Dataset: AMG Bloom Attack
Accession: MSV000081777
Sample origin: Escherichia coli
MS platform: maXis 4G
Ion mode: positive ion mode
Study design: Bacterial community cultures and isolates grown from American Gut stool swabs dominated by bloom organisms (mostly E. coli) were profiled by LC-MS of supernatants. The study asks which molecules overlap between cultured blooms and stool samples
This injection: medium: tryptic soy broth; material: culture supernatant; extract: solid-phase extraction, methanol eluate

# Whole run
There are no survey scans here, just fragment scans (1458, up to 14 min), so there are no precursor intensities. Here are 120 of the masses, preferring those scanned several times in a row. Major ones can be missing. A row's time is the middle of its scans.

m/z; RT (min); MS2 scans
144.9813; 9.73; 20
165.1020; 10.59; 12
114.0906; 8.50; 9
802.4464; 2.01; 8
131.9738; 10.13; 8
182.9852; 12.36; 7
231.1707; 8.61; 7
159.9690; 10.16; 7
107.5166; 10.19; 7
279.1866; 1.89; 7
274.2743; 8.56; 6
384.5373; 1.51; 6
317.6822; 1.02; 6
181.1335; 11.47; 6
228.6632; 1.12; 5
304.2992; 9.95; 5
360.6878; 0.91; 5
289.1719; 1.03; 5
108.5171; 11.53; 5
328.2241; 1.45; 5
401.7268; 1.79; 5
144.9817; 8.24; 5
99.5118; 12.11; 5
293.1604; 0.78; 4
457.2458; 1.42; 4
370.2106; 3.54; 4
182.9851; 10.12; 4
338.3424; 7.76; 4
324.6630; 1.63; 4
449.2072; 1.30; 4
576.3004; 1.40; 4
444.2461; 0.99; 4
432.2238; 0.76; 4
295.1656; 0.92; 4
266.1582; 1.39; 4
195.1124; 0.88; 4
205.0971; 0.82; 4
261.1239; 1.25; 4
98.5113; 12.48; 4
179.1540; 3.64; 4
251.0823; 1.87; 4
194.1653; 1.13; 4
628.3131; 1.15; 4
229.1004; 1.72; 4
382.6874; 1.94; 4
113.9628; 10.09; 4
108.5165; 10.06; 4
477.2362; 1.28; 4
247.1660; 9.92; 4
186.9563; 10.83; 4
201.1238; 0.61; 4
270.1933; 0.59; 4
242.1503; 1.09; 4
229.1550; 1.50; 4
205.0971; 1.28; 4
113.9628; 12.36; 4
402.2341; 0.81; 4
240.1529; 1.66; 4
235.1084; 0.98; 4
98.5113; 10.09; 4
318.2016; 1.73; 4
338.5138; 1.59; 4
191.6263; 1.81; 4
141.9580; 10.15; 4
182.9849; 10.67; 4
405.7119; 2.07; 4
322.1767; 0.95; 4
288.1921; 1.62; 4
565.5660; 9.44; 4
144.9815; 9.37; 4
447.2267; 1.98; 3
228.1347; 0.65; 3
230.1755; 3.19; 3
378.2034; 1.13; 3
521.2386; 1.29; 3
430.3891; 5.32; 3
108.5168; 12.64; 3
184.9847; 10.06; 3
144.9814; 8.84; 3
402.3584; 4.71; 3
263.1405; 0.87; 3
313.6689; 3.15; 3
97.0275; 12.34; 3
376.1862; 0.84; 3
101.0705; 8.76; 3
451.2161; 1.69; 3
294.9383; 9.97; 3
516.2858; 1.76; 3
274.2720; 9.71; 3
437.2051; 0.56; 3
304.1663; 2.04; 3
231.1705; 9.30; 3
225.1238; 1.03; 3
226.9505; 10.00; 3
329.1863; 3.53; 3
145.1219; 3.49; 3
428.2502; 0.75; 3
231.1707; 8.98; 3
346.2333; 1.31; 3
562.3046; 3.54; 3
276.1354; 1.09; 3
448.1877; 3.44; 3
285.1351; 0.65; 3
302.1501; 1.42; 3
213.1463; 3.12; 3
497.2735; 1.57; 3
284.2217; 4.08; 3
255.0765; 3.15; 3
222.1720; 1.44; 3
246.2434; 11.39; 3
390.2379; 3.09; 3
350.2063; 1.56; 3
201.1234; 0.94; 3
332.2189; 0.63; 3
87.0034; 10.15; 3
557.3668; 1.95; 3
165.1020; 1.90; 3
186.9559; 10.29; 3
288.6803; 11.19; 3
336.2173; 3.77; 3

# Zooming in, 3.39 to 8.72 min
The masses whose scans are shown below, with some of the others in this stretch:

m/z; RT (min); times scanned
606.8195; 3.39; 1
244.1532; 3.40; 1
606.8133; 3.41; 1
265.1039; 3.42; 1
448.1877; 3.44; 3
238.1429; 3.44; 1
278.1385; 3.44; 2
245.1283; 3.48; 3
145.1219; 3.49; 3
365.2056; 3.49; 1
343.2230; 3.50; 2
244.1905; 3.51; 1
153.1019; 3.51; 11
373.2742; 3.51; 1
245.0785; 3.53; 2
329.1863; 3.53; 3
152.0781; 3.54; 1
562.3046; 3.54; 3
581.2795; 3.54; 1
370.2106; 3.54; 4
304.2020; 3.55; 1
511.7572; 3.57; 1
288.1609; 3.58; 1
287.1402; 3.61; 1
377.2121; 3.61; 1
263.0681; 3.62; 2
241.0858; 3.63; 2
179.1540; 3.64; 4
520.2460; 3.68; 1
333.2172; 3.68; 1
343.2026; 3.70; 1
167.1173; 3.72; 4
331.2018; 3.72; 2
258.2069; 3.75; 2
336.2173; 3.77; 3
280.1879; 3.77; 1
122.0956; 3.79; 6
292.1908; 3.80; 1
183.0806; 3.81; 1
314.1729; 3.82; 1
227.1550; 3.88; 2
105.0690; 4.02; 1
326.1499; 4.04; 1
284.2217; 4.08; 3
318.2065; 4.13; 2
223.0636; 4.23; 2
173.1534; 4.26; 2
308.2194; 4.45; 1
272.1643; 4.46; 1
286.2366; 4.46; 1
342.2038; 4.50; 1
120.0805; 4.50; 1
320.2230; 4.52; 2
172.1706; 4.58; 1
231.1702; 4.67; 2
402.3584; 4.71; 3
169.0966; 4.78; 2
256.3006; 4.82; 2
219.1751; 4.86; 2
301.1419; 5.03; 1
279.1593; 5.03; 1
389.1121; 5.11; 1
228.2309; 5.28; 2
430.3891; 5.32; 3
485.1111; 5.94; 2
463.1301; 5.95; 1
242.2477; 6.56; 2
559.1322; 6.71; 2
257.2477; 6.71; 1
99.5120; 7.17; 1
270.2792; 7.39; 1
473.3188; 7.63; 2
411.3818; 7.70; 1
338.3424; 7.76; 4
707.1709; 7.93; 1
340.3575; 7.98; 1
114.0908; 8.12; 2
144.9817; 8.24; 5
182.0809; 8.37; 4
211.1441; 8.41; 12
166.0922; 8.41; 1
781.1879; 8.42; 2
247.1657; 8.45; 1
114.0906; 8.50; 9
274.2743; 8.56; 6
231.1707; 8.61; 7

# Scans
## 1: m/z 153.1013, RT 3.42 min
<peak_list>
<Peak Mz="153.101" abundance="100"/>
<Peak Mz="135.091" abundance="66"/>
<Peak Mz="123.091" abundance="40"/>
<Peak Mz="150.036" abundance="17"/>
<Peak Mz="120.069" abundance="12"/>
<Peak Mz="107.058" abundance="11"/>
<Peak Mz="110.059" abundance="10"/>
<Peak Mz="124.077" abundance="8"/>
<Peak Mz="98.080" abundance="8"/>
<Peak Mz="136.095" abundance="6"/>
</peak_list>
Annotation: C8H13N2O+; most likely C8H12N2O as [M+H]+. No structure assigned.
Annotated peaks:
153.101: C8H13N2O+ (precursor)
135.091: C8H11N2+ (H2O lost)
123.091: C7H11N2+ (CH2O lost)
120.069: C7H8N2+•
110.059: C6H8NO+ (C2H5N lost)

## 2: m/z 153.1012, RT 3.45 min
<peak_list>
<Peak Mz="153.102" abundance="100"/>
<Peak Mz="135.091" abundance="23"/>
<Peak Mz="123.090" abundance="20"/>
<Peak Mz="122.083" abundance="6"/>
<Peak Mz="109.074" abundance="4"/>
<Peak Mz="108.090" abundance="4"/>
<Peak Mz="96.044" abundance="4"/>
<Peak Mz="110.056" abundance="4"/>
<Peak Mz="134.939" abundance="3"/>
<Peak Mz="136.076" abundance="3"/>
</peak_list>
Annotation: C8H13N2O+; most likely C8H12N2O as [M+H]+. No structure assigned.
Annotated peaks:
153.102: C8H13N2O+ (precursor)
136.076: C8H10NO+ (NH3 lost)
135.091: C8H11N2+ (H2O lost)
123.090: C7H11N2+ (CH2O lost)
122.083: C7H10N2+•
96.044: C5H6NO+ (C3H7N lost)

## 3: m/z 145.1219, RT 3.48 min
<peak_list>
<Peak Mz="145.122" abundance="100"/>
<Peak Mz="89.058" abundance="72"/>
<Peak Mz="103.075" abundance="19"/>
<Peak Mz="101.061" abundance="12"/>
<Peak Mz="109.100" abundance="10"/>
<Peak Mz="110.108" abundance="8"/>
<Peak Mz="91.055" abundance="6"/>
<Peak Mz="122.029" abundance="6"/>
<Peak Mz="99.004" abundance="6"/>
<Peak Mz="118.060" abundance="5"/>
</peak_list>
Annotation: C8H17O2+; most likely C8H16O2 as [M+H]+. No structure assigned.
Annotated peaks:
145.122: C8H17O2+ (precursor)
109.100: C8H13+ (2 H2O lost)
103.075: C5H11O2+ (C3H6 lost)
Ranked candidates for C8H16O2 [M+H]+:
octanoate, CCCCCCCC(=O)O, p=0.36
Hexyl acetate, CCCCCCOC(C)=O, p=0.19
Methyl heptanoate, CCCCCCC(=O)OC, p=0.11
none of these, p=0.34

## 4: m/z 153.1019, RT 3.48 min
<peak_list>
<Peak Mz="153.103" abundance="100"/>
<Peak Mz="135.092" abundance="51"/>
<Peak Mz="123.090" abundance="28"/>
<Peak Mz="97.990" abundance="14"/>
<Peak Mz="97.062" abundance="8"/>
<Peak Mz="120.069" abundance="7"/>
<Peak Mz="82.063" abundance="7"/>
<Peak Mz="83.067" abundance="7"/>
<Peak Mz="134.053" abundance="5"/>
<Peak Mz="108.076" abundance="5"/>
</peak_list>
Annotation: C8H13N2O+; most likely C8H12N2O as [M+H]+. No structure assigned.
Annotated peaks:
153.103: C8H13N2O+ (precursor)
135.092: C8H11N2+ (H2O lost)
123.090: C7H11N2+ (CH2O lost)
Ranked candidates for C8H12N2O [M+H]+:
CCc1cnc(CCO)cn1 (in silico), p=0.04
CCc1cncc(CCO)n1 (in silico), p=0.03
Cc1cnc(CCO)c(C)n1 (in silico), p=0.03
none of these, p=0.90

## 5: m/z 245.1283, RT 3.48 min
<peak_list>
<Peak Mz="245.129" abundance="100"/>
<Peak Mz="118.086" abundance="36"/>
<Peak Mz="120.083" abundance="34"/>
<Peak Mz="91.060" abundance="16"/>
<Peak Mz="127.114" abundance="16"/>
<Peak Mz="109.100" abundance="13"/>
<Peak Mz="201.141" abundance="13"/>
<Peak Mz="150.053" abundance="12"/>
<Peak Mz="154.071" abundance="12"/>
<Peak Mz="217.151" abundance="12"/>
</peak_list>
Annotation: Tentatively cyclo(L-Phe-D-Pro), O=C1NC(Cc2ccccc2)C(=O)N2CCCC12 or a related isomer (C14H16N2O2, [M+H]+).

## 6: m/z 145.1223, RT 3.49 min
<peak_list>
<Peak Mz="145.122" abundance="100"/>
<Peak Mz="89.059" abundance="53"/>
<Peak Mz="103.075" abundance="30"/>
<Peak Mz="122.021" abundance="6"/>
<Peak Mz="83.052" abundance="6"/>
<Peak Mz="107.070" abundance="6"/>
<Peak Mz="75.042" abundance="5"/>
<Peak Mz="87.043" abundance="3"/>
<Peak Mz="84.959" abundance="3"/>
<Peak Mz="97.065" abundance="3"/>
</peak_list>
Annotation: C8H17O2+; most likely C8H16O2 as [M+H]+. No structure assigned. A better scan would help confirm this.
Annotated peaks:
145.122: C8H17O2+ (precursor)
103.075: C5H11O2+ (C3H6 lost)
97.065: C6H9O+
87.043: C4H7O2+ (C4H10 lost)
Ranked candidates for C8H16O2 [M+H]+:
octanoate, CCCCCCCC(=O)O, p=0.30
Hexyl acetate, CCCCCCOC(C)=O, p=0.12
Methyl heptanoate, CCCCCCC(=O)OC, p=0.10
none of these, p=0.48

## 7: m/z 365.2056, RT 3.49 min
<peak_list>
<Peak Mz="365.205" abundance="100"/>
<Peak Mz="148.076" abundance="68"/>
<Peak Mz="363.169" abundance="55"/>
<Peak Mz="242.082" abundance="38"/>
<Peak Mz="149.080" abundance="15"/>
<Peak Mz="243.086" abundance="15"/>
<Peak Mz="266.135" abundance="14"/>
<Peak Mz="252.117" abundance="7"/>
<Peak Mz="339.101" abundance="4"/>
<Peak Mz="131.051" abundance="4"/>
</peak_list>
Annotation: Best ion formula, uncertain: C17H30N2NaO5+. This ion alone may not settle the call.

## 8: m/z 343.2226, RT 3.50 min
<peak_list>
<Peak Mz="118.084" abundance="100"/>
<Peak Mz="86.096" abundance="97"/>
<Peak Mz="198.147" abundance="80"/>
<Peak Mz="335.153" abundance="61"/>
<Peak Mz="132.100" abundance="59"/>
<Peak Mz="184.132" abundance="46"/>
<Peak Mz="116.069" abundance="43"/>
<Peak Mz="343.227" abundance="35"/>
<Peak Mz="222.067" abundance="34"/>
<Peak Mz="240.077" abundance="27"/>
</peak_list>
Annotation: Best ion formula, uncertain: C17H31N2O5+.

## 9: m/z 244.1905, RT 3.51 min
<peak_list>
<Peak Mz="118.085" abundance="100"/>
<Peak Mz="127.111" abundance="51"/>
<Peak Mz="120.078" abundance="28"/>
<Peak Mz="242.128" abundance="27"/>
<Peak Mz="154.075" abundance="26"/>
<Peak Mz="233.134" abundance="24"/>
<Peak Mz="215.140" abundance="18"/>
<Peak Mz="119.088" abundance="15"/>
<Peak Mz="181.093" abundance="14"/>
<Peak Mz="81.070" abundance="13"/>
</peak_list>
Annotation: Tentatively Val-C8:0, CCCCCCCC(=O)NC(C(=O)O)C(C)C or a related isomer (C13H25NO3, [M+H]+).
Annotated peaks:
127.111: C8H15O+ (C5H11NO2 lost)
118.085: C5H12NO2+ (C8H14O lost)
81.070: C6H9+ (C7H17NO3 lost)
Ranked candidates for C13H25NO3 [M+H]+:
Val-C8:0, CCCCCCCC(=O)NC(C(=O)O)C(C)C, p=0.22
2-(octanoylamino)pentanoic acid, CCCCCCCC(=O)NC(CCC)C(=O)O, p=0.08
none of these, p=0.70

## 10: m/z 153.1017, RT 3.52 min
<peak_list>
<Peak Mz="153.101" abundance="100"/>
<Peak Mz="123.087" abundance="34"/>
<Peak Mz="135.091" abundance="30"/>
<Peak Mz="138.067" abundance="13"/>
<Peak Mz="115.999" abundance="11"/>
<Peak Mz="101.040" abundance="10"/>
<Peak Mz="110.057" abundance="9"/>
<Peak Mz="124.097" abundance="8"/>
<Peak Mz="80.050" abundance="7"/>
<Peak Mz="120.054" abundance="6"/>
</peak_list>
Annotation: The ion is C8H13N2O+. A better scan would help confirm this.

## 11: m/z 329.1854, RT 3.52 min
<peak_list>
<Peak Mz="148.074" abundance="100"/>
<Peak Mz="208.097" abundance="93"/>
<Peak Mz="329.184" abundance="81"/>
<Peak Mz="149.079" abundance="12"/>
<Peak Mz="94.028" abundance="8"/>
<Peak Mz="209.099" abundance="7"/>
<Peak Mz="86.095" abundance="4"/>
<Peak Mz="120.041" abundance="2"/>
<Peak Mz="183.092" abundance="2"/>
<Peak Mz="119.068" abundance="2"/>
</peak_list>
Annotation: Best ion formula, uncertain: C19H25N2O3+.
Annotated peaks:
208.097: C14H12N2+•
148.074: C9H10NO+ (C10H15NO2 lost)
94.028: C5H4NO+
86.095: C5H12N+

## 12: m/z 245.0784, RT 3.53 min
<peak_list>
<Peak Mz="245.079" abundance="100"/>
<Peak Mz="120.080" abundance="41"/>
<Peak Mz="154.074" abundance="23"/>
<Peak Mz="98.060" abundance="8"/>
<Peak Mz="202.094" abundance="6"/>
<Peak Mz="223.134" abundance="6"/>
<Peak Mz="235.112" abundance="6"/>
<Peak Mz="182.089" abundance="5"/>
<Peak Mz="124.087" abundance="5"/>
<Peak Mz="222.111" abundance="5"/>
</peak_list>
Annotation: Unassigned.

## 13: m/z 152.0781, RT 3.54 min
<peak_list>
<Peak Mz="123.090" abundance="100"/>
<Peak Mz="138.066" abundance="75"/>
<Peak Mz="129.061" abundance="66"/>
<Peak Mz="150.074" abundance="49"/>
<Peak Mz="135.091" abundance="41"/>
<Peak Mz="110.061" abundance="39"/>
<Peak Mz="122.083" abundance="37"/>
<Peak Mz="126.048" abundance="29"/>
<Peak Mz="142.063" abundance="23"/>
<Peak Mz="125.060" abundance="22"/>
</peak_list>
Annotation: Unknown.

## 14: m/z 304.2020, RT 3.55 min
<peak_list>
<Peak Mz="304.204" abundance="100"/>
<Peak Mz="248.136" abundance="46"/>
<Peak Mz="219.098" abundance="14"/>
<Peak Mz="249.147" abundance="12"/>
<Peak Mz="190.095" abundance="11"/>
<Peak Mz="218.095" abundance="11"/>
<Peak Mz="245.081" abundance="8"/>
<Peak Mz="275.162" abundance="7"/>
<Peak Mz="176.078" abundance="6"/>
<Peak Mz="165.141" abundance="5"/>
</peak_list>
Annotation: No confident match or formula.

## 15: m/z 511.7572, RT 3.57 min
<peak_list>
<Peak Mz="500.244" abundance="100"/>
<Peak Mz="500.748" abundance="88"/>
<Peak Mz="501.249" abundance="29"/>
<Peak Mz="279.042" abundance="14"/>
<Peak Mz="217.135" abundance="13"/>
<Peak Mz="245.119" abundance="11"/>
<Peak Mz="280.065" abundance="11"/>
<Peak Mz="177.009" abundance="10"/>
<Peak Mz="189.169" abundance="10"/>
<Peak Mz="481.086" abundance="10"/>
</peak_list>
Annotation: Unknown.

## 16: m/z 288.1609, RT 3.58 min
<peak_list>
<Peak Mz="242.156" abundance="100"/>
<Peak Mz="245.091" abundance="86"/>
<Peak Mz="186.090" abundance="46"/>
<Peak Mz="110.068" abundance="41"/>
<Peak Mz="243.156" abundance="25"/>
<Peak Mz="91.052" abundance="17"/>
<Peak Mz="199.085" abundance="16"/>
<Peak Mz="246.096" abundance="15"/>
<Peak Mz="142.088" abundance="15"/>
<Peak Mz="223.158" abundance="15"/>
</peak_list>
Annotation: The ion is C17H22NO3+. A better scan would help confirm this.

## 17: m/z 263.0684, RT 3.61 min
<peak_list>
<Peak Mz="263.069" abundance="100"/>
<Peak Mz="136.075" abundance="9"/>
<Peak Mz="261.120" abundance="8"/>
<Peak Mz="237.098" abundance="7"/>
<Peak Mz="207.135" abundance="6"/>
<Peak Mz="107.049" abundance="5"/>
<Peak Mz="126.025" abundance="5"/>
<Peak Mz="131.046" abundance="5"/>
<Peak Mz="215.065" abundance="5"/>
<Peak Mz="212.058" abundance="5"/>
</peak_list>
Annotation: Fragments with one fitting formula: 107.049 C7H7O+.

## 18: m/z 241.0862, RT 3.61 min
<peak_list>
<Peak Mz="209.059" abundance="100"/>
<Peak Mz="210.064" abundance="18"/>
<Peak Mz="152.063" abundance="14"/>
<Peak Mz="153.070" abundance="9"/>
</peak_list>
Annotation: Likely Methyl 2-benzoylbenzoate, COC(=O)c1ccccc1C(=O)c1ccccc1 (C15H12O3, [M+H]+).
Annotated peaks:
209.059: C14H9O2+ (CH4O lost)
153.070: C12H9+ (C3H4O3 lost)
Ranked candidates for C15H12O3 [M+H]+:
Methyl 2-benzoylbenzoate, COC(=O)c1ccccc1C(=O)c1ccccc1, p=0.78
none of these, p=0.22

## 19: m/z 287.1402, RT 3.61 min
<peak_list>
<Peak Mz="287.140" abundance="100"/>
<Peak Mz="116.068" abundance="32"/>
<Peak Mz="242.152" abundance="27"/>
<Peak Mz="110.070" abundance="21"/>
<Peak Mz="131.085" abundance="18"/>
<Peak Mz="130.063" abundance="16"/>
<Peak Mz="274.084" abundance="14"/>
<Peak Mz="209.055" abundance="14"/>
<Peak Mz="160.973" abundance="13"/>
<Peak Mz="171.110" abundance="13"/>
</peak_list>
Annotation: Best ion formula, uncertain: C16H19N2O3+. A better scan would help confirm this. Much of the strong signal is not assigned to this ion.

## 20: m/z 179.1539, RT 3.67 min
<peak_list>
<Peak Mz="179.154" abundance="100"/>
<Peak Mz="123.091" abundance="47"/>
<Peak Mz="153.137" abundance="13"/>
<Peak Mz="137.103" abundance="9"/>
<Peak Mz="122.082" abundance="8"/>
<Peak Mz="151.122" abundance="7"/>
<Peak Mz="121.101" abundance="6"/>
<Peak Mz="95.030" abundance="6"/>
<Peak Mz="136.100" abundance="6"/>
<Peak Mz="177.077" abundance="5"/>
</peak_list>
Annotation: C11H19N2+; most likely C11H18N2 as [M+H]+. No structure assigned.
Annotated peaks:
179.154: C11H19N2+ (precursor)
153.137: C9H17N2+ (C2H2 lost)
151.122: C9H15N2+ (C2H4 lost)
123.091: C7H11N2+ (C4H8 lost)
122.082: C7H10N2+•
121.101: C9H13+ (C2H6N2 lost)
Ranked candidates for C11H18N2 [M+H]+:
Cc1cnc(C)c(CCC(C)C)n1, p=0.21
3,5-dimethyl-2-(3-methylbutyl)pyrazine, Cc1cnc(CCC(C)C)c(C)n1, p=0.09
CC(C)Cc1cnc(C(C)C)cn1, p=0.04
none of these, p=0.66

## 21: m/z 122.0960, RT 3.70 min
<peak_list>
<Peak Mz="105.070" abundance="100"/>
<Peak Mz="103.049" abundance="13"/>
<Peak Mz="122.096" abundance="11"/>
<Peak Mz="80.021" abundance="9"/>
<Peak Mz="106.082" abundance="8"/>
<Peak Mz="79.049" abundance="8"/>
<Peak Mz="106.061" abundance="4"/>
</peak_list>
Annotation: The ion is C8H12N+.
Annotated peaks:
122.096: C8H12N+ (precursor)
105.070: C8H9+ (NH3 lost)

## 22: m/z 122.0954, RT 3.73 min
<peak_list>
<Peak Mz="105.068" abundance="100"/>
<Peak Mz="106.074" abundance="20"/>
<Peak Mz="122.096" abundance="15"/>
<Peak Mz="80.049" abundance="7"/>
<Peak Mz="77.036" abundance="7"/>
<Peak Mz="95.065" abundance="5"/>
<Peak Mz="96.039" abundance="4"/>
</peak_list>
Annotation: The ion is C8H12N+.
Annotated peaks:
122.096: C8H12N+ (precursor)
105.068: C8H9+ (NH3 lost)
80.049: C5H6N+ (C3H6 lost)

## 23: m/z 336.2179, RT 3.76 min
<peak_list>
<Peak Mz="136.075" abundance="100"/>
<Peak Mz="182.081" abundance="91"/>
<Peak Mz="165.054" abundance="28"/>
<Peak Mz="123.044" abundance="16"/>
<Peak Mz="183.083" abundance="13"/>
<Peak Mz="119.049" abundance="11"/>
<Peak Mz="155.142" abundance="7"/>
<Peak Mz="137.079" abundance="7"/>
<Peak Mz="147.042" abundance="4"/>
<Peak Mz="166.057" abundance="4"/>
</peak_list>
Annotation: Tentative: C10:0 N-Acyl Tyrosine (C19H29NO4, [M+H]+), CCCCCCCCCC(=O)NC(Cc1ccc(O)cc1)C(=O)O, or a close isomer.
Annotated peaks:
182.081: C9H12NO3+ (C10H18O lost)
165.054: C9H9O3+ (C10H21NO lost)
155.142: C10H19O+ (C9H11NO3 lost)
136.075: C8H10NO+
123.044: C7H7O2+
119.049: C8H7O+

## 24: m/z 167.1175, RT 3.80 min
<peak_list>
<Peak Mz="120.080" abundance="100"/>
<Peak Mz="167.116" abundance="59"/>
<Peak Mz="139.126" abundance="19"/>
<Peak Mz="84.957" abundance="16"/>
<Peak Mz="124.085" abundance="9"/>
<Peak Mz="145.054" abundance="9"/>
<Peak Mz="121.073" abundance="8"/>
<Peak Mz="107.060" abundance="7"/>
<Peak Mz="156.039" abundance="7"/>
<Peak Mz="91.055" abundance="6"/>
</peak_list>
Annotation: C9H15N2O+; most likely C9H14N2O as [M+H]+. No structure assigned.
Annotated peaks:
167.116: C9H15N2O+ (precursor)
120.080: C8H10N+ (CH5NO lost)
107.060: C6H7N2+ (C3H8O lost)
91.055: C7H7+ (C2H8N2O lost)

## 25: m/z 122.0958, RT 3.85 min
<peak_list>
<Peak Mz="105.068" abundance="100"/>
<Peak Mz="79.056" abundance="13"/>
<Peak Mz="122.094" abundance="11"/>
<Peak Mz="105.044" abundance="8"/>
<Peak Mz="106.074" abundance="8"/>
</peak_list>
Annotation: The ion is C8H12N+. Class: Benzene and substituted derivatives.
Annotated peaks:
105.068: C8H9+ (NH3 lost)

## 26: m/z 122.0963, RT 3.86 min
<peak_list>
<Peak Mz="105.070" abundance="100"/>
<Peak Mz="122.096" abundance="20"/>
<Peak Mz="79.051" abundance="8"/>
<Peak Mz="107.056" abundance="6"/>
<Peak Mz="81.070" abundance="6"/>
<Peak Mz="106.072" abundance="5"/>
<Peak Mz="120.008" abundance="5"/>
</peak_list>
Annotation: The ion is C8H12N+.
Annotated peaks:
122.096: C8H12N+ (precursor)
105.070: C8H9+ (NH3 lost)
81.070: C6H9+ (C2H3N lost)

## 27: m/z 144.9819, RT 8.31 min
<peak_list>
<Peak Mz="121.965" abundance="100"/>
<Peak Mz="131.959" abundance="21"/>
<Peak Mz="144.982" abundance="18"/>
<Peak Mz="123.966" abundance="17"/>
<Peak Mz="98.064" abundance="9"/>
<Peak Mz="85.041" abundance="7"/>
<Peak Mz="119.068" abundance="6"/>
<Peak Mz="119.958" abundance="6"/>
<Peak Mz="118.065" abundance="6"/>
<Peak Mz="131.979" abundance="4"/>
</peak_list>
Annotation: Likely inorganic or metal-containing ion.

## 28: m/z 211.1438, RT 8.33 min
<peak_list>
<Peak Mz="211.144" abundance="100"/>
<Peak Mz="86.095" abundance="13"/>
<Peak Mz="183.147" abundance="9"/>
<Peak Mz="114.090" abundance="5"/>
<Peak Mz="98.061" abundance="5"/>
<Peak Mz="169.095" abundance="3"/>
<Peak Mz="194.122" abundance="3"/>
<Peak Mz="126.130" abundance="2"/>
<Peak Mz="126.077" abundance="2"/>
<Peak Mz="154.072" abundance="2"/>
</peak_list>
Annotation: Tentatively Cyclo(proline-leucine), CC(C)CC1NC(=O)C2CCCN2C1=O or a related isomer (C11H18N2O2, [M+H]+).

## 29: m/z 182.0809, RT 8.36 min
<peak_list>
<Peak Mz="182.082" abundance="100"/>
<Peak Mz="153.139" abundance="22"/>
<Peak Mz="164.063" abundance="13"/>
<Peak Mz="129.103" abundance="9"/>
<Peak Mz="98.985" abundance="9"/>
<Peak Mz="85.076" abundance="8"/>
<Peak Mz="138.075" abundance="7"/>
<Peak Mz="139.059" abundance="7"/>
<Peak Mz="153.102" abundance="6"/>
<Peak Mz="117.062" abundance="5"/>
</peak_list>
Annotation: Best ion formula, uncertain: C9H12NO3+. A better scan would help confirm this.

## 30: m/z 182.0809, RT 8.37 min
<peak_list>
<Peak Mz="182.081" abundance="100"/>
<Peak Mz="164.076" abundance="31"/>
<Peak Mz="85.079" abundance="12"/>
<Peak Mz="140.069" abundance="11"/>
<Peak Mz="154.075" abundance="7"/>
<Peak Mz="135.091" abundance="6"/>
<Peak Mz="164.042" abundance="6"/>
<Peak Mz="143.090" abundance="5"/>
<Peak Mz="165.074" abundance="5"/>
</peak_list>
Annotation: Best ion formula, uncertain: C9H12NO3+. A better scan would help confirm this.

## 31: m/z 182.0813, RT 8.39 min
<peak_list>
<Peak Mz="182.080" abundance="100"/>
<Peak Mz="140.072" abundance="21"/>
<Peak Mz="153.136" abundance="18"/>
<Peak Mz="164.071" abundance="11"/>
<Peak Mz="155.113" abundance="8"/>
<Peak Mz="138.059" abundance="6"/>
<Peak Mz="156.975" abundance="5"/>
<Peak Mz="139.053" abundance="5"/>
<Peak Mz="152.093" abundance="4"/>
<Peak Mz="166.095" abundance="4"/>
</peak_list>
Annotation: C9H12NO3+; most likely C9H11NO3 as [M+H]+. No structure assigned.

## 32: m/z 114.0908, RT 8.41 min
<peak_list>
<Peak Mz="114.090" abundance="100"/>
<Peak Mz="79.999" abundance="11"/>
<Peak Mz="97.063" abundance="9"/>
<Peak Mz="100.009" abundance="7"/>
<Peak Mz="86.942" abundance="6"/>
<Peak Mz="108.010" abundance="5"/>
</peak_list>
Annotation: Best ion formula, uncertain: C6H12NO+. May be an in-source fragment.

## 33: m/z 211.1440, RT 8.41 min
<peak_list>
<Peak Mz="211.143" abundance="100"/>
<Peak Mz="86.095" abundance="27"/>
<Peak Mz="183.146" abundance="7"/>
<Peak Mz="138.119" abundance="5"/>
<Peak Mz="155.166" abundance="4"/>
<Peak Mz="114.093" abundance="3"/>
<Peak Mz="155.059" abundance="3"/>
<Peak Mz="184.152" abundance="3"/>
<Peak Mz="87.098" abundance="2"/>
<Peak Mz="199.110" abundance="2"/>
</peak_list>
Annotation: C11H19N2O2+; most likely C11H18N2O2 as [M+H]+. No structure assigned.
Annotated peaks:
211.143: C11H19N2O2+ (precursor)
86.095: C5H12N+ (C6H7NO2 lost)
Ranked candidates for C11H18N2O2 [M+H]+:
Cyclo(proline-leucine), CC(C)CC1NC(=O)C2CCCN2C1=O, p=0.13
none of these, p=0.87

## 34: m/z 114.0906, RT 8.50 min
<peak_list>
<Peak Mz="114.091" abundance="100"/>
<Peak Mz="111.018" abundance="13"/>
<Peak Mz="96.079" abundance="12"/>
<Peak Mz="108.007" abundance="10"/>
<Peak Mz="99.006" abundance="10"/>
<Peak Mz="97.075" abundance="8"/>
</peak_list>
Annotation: Best ion formula, uncertain: C6H12NO+. A better scan would help confirm this.

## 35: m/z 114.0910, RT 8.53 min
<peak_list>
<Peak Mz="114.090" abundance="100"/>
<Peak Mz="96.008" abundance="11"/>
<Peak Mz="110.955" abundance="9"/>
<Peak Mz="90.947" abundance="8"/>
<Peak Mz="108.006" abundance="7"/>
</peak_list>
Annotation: The ion is C6H12NO+.

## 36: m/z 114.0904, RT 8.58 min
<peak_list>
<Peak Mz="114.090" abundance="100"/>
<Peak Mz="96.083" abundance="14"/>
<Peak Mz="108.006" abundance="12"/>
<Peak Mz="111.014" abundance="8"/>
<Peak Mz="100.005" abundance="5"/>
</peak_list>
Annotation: The ion is C6H12NO+. A better scan would help confirm this.

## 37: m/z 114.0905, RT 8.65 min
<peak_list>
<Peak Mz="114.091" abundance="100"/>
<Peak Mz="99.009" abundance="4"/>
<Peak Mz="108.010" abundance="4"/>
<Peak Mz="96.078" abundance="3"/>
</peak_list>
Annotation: The ion is C6H12NO+. A better scan would help confirm this.

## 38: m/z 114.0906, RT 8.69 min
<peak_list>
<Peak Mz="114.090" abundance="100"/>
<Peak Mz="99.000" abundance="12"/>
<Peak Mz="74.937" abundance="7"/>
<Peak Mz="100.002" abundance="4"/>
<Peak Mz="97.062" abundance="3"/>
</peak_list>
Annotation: Best ion formula, uncertain: C6H12NO+. A better scan would help confirm this.

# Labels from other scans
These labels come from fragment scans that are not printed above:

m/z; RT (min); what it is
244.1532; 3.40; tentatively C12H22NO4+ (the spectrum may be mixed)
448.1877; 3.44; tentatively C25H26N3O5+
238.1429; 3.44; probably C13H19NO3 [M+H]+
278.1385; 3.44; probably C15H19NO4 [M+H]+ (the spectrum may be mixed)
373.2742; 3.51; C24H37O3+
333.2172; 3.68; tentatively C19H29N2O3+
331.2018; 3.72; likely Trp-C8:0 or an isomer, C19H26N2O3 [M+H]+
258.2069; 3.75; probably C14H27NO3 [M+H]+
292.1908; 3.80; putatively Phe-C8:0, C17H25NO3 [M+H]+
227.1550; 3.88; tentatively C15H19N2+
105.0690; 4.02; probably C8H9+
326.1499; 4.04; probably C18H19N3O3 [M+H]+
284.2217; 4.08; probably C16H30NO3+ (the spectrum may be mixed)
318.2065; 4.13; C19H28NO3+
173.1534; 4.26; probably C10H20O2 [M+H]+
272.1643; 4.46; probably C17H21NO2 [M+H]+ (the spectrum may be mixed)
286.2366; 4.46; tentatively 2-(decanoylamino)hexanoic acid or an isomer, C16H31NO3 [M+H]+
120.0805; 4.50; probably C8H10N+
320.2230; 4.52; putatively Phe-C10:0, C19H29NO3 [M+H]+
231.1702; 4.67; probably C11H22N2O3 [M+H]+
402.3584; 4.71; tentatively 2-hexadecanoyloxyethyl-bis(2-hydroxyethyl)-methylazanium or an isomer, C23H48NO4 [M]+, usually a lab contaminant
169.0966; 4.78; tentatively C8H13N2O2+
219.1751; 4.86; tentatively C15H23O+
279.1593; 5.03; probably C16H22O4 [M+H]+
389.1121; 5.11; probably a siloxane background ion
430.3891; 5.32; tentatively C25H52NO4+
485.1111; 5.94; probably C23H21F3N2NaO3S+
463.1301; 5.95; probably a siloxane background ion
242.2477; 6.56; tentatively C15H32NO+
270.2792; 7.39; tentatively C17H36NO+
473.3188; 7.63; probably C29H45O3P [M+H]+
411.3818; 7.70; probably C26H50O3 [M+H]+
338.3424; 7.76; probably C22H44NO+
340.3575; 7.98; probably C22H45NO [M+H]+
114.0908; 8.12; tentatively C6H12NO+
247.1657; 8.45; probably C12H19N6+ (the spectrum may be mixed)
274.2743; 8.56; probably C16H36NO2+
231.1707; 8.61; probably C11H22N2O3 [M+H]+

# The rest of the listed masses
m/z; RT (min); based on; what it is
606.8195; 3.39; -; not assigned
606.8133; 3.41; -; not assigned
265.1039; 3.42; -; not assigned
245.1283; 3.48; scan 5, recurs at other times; tentatively cyclo(L-Phe-D-Pro) or an isomer, C14H16N2O2 [M+H]+ (perhaps background, or a peak's tail)
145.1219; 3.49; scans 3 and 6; probably C8H16O2 [M+H]+
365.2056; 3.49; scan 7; tentatively C17H30N2NaO5+
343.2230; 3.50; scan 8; tentatively C17H31N2O5+
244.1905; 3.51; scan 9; tentatively Val-C8:0 or an isomer, C13H25NO3 [M+H]+
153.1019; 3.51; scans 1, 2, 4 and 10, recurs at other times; probably C8H12N2O [M+H]+ (perhaps background, or a peak's tail)
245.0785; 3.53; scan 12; not assigned
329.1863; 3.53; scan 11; tentatively C19H25N2O3+
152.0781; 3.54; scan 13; not assigned
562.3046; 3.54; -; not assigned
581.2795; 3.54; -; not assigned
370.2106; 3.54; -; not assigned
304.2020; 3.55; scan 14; not assigned
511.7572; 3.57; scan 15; not assigned
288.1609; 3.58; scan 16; probably C17H22NO3+
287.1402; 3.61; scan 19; tentatively C16H19N2O3+ (the spectrum may be mixed)
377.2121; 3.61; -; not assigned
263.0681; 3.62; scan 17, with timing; probably [M+Na]+ of the molecule that gives 241.0858 (likely Methyl 2-benzoylbenzoate), usually a lab contaminant
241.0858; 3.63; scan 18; likely Methyl 2-benzoylbenzoate, C15H12O3 [M+H]+, usually a lab contaminant
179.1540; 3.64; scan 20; probably C11H18N2 [M+H]+
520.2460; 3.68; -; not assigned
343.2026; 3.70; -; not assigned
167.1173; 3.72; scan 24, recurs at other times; probably C9H14N2O [M+H]+ (perhaps background, or a peak's tail)
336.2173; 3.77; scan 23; tentatively C10:0 N-Acyl Tyrosine or an isomer, C19H29NO4 [M+H]+
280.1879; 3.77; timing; probably [M+Na]+ of the molecule that gives 258.2069 (C14H27NO3)
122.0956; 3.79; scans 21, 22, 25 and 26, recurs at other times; C8H12N+ (perhaps background, or a peak's tail)
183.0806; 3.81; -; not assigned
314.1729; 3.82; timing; probably [M+Na]+ of the molecule that gives 292.1908 (putatively Phe-C8:0)
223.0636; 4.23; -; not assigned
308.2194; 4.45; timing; probably [M+Na]+ of the molecule that gives 286.2366 (tentatively 2-(decanoylamino)hexanoic acid or an isomer)
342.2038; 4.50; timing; probably [M+Na]+ of the molecule that gives 320.2230 (putatively Phe-C10:0)
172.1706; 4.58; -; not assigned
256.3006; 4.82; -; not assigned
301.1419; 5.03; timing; probably [M+Na]+ of the molecule that gives 279.1593 (C16H22O4)
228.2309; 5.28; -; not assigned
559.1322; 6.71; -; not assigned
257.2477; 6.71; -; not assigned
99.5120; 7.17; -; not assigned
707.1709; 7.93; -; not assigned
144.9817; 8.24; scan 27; probably an inorganic or metal-containing ion
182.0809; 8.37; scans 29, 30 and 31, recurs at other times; probably C9H11NO3 [M+H]+ (perhaps background, or a peak's tail)
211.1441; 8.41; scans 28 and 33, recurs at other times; tentatively Cyclo(proline-leucine) or an isomer, C11H18N2O2 [M+H]+ (perhaps background, or a peak's tail)
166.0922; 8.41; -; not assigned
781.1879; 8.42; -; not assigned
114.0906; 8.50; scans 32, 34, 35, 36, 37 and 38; tentatively C6H12NO+

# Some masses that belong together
- At 3.63 min, 2 masses probably come from one molecule, likely Methyl 2-benzoylbenzoate (C15H12O3), usually a lab contaminant: 241.0858 [M+H]+ and 263.0681 [M+Na]+.
- At 3.75 min, 2 masses probably come from one molecule, C14H27NO3: 258.2069 [M+H]+ and 280.1879 [M+Na]+.
- At 3.80 min, 2 masses probably come from one molecule, putatively Phe-C8:0 (C17H25NO3): 292.1908 [M+H]+ and 314.1729 [M+Na]+.
- At 4.46 min, 2 masses probably come from one molecule, tentatively 2-(decanoylamino)hexanoic acid or an isomer (C16H31NO3): 286.2366 [M+H]+ and 308.2194 [M+Na]+.
- At 4.52 min, 2 masses probably come from one molecule, putatively Phe-C10:0 (C19H29NO3): 320.2230 [M+H]+ and 342.2038 [M+Na]+.
- At 5.03 min, 2 masses probably come from one molecule, C16H22O4: 279.1593 [M+H]+ and 301.1419 [M+Na]+.